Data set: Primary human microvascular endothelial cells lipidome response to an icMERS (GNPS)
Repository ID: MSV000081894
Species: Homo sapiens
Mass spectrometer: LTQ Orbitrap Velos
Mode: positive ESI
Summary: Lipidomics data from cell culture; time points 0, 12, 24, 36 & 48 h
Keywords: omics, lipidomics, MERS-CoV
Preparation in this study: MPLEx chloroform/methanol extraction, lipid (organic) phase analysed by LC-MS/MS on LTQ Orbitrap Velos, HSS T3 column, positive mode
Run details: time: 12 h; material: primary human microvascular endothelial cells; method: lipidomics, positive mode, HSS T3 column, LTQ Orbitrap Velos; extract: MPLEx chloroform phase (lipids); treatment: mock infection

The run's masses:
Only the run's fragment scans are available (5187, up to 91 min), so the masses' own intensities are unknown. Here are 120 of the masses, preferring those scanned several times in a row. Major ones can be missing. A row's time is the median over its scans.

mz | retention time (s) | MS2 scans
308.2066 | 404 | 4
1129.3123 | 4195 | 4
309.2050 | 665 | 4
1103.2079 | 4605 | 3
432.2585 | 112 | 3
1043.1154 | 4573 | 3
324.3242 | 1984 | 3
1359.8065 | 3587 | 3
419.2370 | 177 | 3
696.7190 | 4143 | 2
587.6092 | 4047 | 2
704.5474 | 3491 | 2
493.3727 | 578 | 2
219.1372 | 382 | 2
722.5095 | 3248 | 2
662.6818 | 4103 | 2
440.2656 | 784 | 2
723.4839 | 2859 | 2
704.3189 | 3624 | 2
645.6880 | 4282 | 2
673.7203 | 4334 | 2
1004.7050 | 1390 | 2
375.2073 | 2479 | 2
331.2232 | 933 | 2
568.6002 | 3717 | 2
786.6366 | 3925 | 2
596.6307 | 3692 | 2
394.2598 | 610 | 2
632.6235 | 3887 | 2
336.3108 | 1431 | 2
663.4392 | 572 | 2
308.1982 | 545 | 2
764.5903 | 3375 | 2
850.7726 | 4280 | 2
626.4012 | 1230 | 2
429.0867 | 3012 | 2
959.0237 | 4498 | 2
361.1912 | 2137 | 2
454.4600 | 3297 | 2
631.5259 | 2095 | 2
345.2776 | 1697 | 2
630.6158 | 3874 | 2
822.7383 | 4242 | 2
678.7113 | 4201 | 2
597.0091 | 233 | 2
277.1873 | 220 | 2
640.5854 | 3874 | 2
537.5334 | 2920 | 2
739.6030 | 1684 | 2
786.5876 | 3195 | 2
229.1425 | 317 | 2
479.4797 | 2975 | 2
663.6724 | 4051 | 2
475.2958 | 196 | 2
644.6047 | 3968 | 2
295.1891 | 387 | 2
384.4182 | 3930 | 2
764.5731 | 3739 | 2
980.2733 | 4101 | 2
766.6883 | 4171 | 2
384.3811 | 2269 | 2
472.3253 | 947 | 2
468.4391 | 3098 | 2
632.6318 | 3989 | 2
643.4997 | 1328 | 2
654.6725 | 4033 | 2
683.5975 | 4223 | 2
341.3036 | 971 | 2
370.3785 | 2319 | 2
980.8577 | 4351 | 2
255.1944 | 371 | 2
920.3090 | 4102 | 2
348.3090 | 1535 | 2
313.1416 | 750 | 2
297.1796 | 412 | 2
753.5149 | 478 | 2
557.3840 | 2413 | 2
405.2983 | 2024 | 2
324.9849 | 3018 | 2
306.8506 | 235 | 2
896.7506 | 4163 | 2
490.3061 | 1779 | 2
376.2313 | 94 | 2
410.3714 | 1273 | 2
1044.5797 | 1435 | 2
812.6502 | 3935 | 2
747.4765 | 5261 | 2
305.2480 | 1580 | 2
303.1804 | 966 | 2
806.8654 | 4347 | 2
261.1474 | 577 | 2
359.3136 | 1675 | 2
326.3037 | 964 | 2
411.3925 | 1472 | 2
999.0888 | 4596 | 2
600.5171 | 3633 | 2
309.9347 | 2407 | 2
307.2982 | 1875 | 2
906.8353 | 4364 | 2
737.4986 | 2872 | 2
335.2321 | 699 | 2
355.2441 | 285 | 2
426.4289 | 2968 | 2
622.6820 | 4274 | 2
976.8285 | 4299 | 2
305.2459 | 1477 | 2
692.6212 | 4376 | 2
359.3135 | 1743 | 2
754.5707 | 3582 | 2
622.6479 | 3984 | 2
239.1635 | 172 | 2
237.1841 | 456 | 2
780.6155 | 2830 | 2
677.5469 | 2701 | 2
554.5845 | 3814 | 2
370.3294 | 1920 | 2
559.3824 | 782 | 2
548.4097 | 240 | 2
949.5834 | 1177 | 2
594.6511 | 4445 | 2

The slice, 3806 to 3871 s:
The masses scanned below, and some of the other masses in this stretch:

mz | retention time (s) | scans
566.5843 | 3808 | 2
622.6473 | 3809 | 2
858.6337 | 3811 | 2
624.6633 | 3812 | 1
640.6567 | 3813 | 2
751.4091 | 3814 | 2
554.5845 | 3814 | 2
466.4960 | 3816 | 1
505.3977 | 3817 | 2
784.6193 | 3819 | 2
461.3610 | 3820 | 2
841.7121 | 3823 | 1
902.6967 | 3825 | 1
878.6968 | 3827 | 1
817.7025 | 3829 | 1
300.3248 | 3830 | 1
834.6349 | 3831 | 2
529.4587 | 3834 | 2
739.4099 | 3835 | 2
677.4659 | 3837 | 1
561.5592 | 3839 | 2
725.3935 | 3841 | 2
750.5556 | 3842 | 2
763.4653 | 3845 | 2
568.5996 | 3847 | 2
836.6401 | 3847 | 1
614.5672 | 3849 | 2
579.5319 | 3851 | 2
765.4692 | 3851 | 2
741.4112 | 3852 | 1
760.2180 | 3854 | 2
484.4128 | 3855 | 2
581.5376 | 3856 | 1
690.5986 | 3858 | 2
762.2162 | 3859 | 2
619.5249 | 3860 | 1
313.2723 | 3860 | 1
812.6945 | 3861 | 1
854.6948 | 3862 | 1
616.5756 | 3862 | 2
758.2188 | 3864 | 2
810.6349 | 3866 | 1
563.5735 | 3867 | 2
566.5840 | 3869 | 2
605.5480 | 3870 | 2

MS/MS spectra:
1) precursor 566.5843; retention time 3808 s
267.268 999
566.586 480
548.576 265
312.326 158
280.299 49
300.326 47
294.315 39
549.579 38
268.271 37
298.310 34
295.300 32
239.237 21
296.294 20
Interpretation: Likely formula C37H75NO2 ([M+H]+, ion C37H76NO2+). (p = 0.89)

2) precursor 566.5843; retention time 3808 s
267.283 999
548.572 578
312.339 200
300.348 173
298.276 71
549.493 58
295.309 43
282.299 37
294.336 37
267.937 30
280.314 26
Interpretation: Ion formula probably C37H76NO2+.

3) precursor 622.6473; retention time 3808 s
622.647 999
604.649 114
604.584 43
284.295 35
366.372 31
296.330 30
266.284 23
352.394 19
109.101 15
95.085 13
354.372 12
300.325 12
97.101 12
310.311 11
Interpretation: Ion formula probably C41H84NO2+. A better scan would help confirm this. (p = 0.81)

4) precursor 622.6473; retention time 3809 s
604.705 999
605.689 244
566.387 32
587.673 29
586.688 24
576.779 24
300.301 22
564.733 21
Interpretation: Ion formula probably C41H84NO2+. A better scan would help confirm this.

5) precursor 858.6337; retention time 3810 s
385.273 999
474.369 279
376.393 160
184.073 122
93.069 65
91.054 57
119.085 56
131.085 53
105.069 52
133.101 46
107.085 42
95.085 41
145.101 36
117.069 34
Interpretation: The ion is C51H89NO7P+. (p = 0.98)

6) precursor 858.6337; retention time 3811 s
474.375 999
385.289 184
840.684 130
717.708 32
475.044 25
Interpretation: The ion is C51H89NO7P+. A better scan would help confirm this.

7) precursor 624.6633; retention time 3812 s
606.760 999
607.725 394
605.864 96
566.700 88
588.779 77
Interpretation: The ion is C41H86NO2+. A better scan would help confirm this.

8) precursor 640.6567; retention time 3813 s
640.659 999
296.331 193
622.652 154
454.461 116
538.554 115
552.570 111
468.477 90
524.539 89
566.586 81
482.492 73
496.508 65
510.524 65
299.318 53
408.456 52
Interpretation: Ion formula probably C41H86NO3+. This ion alone may not settle the call. (p = 0.53)

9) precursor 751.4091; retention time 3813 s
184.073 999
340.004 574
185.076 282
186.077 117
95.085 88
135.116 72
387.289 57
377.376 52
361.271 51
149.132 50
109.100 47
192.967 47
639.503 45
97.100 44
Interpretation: By mass alone: 135.116 C10H15+, 95.085 C7H11+.

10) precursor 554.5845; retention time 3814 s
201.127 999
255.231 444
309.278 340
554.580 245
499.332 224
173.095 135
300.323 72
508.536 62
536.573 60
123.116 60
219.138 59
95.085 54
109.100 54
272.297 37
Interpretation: Ion formula probably C36H76NO2+. A better scan would help confirm this.

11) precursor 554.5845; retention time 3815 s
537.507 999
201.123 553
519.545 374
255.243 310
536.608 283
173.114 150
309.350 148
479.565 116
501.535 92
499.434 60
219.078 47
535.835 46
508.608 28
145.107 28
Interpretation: Ion formula probably C36H76NO2+. Some main peaks are unassigned, so the spectrum may be mixed.

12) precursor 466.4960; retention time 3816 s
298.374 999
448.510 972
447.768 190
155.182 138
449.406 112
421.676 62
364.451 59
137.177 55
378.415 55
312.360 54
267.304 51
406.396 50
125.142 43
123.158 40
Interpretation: Ion formula probably C31H64NO+. A better scan would help confirm this.

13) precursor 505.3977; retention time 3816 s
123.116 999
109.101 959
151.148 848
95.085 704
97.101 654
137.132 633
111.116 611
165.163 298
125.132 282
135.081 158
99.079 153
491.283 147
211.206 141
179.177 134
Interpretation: Tentative formulas, best first: C30H53N2O4+, score 0.84. If right, neutral C30H52N2O4, [M+H]+. By mass alone: 151.148 C11H19+, 123.116 C9H15+, 109.101 C8H13+, 97.101 C7H13+, 95.085 C7H11+.

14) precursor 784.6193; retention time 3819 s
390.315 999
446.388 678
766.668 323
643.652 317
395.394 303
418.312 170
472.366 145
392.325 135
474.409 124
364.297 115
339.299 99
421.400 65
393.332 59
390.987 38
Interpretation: Ion formula probably C45H87NO7P+. A better scan would help confirm this. (p = 0.75)

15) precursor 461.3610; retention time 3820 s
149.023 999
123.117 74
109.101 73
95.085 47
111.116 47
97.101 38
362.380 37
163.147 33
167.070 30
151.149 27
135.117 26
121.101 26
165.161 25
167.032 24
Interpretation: Likely formula C29H48O4 ([M+H]+, ion C29H49O4+). (p = 0.88).
Candidates for C29H48O4 [M+H]+, with the chance of each:
  1-O-decyl 2-O-undecyl benzene-1,2-dicarboxylate, CCCCCCCCCCCOC(=O)c1ccccc1C(=O)OCCCCCCCCCC (0.19)
  2-henicosoxycarbonylbenzoic acid, CCCCCCCCCCCCCCCCCCCCCOC(=O)c1ccccc1C(=O)O (0.07)
  1-O-decyl 2-O-(9-methyldecyl) benzene-1,2-dicarboxylate, CCCCCCCCCCOC(=O)c1ccccc1C(=O)OCCCCCCCCC(C)C (0.03)
  something else (0.71)

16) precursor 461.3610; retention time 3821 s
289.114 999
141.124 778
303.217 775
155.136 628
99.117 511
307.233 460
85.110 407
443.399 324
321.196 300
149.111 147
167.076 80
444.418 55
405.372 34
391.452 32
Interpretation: The ion is C29H49O4+. A better scan would help confirm this. Some main peaks are unassigned, so the spectrum may be mixed.

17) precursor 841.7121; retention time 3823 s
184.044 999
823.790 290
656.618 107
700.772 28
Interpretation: Ion formula probably C49H98N2O6P+. A better scan would help confirm this.

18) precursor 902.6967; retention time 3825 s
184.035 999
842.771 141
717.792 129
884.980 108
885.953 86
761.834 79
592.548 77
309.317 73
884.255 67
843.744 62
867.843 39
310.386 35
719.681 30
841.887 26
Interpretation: Ion formula probably C54H97NO7P+. A better scan would help confirm this.

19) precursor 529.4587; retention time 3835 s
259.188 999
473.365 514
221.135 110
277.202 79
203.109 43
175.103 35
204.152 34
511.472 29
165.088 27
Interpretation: The ion is C35H61O3+. A better scan would help confirm this. Some main peaks are unassigned, so the spectrum may be mixed.

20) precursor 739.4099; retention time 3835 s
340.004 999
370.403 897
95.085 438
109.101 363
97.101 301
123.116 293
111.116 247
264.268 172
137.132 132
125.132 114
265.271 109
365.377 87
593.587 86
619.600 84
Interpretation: By mass alone: 123.116 C9H15+, 111.116 C8H15+, 109.101 C8H13+, 97.101 C7H13+, 95.085 C7H11+.

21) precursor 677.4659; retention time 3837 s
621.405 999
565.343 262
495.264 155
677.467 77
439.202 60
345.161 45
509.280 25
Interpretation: Ion formula probably C43H66O4P+. (p = 0.52)

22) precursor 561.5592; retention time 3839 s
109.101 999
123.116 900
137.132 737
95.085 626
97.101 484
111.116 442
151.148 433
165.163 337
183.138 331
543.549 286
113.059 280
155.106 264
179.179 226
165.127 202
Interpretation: Ion formula probably C38H73O2+. (p = 0.78)

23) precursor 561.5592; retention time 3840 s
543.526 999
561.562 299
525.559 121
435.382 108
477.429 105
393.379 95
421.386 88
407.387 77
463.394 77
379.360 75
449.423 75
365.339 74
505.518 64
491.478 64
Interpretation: Ion formula probably C38H73O2+. A better scan would help confirm this. Some main peaks are unassigned, so the spectrum may be mixed.

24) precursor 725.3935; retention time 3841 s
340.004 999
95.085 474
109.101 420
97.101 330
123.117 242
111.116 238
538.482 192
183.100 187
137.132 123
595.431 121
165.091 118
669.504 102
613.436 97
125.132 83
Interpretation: By mass alone: 123.117 C9H15+, 111.116 C8H15+, 109.101 C8H13+, 97.101 C7H13+, 95.085 C7H11+.

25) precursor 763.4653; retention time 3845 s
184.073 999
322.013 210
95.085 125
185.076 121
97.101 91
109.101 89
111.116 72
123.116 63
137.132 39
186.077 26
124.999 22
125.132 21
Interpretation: By mass alone: 123.116 C9H15+, 111.116 C8H15+, 109.101 C8H13+, 97.101 C7H13+, 95.085 C7H11+.

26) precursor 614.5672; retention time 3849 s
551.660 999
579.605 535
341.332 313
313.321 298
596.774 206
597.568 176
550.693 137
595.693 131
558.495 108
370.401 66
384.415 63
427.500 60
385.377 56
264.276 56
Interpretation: Ion formula probably C37H76NO5+. A better scan would help confirm this. Some main peaks are unassigned, so the spectrum may be mixed.

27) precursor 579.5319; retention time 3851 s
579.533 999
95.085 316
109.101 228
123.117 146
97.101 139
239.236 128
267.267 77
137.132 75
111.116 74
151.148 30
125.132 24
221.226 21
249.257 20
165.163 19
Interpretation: The ion is C37H71O4+. (p = 1.00)

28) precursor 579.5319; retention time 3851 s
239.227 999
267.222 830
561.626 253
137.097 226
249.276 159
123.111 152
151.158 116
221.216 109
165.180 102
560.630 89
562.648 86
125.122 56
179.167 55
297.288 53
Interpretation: The ion is C37H71O4+. A better scan would help confirm this.

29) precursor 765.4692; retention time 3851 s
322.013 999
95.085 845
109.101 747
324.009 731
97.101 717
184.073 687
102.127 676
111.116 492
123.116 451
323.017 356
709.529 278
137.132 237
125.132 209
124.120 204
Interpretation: By mass alone: 111.116 C8H15+, 109.101 C8H13+, 102.127 C6H16N+, 97.101 C7H13+, 95.085 C7H11+.

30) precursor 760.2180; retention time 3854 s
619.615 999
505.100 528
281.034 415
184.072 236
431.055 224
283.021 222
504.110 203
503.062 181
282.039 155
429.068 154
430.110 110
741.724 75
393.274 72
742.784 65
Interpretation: Reads as siloxane background ion. A better scan would help confirm this. (p = 0.93)

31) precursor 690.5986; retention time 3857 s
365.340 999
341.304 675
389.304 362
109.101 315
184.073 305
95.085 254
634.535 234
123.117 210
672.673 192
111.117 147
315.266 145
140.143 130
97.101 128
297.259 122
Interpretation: Tentative formulas, best first: C43H80NO5+, score 0.77. Losses from the precursor: C4H8 to 634.535. By mass alone: 140.143 C9H18N+, 123.117 C9H15+, 111.117 C8H15+, 109.101 C8H13+, 95.085 C7H11+.

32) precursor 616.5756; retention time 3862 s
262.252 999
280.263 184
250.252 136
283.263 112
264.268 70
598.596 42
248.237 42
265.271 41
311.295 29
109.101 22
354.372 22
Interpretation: Ion formula probably C37H76NO5+. The selected precursor is its M+2 isotope peak. (p = 0.52)

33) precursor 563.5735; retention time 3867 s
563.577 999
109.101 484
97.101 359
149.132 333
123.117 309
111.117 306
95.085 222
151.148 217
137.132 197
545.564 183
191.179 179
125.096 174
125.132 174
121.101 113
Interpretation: Likely formula C38H74O2 ([M+H]+, ion C38H75O2+). (p = 0.95)

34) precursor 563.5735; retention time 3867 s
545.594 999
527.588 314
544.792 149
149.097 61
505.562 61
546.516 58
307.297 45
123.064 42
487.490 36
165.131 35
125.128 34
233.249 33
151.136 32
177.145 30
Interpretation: The ion is C38H75O2+. A better scan would help confirm this. Some main peaks are unassigned, so the spectrum may be mixed.

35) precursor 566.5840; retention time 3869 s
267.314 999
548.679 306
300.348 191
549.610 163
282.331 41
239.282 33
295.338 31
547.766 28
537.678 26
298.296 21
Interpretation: The ion is C37H76NO2+. A better scan would help confirm this. Some main peaks are unassigned, so the spectrum may be mixed.

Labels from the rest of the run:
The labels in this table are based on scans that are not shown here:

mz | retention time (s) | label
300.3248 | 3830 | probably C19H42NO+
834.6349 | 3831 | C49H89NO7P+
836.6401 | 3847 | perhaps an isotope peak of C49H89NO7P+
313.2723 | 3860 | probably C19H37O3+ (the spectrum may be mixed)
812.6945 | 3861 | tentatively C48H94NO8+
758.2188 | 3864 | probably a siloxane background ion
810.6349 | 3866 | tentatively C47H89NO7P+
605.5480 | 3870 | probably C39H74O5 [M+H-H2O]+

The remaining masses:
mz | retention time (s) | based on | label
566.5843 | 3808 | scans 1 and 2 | probably C37H75NO2 [M+H]+
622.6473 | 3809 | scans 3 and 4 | tentatively C41H84NO2+
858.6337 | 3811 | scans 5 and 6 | C51H89NO7P+
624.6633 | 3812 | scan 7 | probably C41H86NO2+
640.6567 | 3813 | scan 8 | tentatively C41H86NO3+
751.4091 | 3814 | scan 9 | not assigned
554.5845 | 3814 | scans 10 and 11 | tentatively C36H76NO2+
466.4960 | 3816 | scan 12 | tentatively C31H64NO+
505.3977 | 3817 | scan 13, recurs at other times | not assigned (perhaps background, or a peak's tail)
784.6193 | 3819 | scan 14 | tentatively C45H87NO7P+
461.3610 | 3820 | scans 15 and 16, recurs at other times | probably C29H48O4 [M+H]+ (perhaps background, or a peak's tail)
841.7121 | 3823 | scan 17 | tentatively C49H98N2O6P+
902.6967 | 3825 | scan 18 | tentatively C54H97NO7P+
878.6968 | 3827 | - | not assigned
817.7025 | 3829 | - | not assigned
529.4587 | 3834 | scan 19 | probably C35H61O3+ (the spectrum may be mixed)
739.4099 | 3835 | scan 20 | not assigned
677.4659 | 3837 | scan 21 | tentatively C43H66O4P+
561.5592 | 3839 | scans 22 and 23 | tentatively C38H73O2+
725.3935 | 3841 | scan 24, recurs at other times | not assigned (perhaps background, or a peak's tail)
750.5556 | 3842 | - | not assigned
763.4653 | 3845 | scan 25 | not assigned
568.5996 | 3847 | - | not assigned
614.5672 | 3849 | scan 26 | tentatively C37H76NO5+ (the spectrum may be mixed)
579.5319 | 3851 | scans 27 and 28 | C37H71O4+
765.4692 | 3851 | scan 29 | not assigned
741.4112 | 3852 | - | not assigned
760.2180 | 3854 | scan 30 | probably a siloxane background ion
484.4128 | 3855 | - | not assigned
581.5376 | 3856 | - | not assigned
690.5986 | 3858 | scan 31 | not assigned
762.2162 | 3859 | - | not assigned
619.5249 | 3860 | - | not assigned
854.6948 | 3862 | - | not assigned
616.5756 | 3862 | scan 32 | perhaps an isotope peak of C37H76NO5+
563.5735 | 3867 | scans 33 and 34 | probably C38H74O2 [M+H]+
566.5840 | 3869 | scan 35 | probably C37H76NO2+ (the spectrum may be mixed)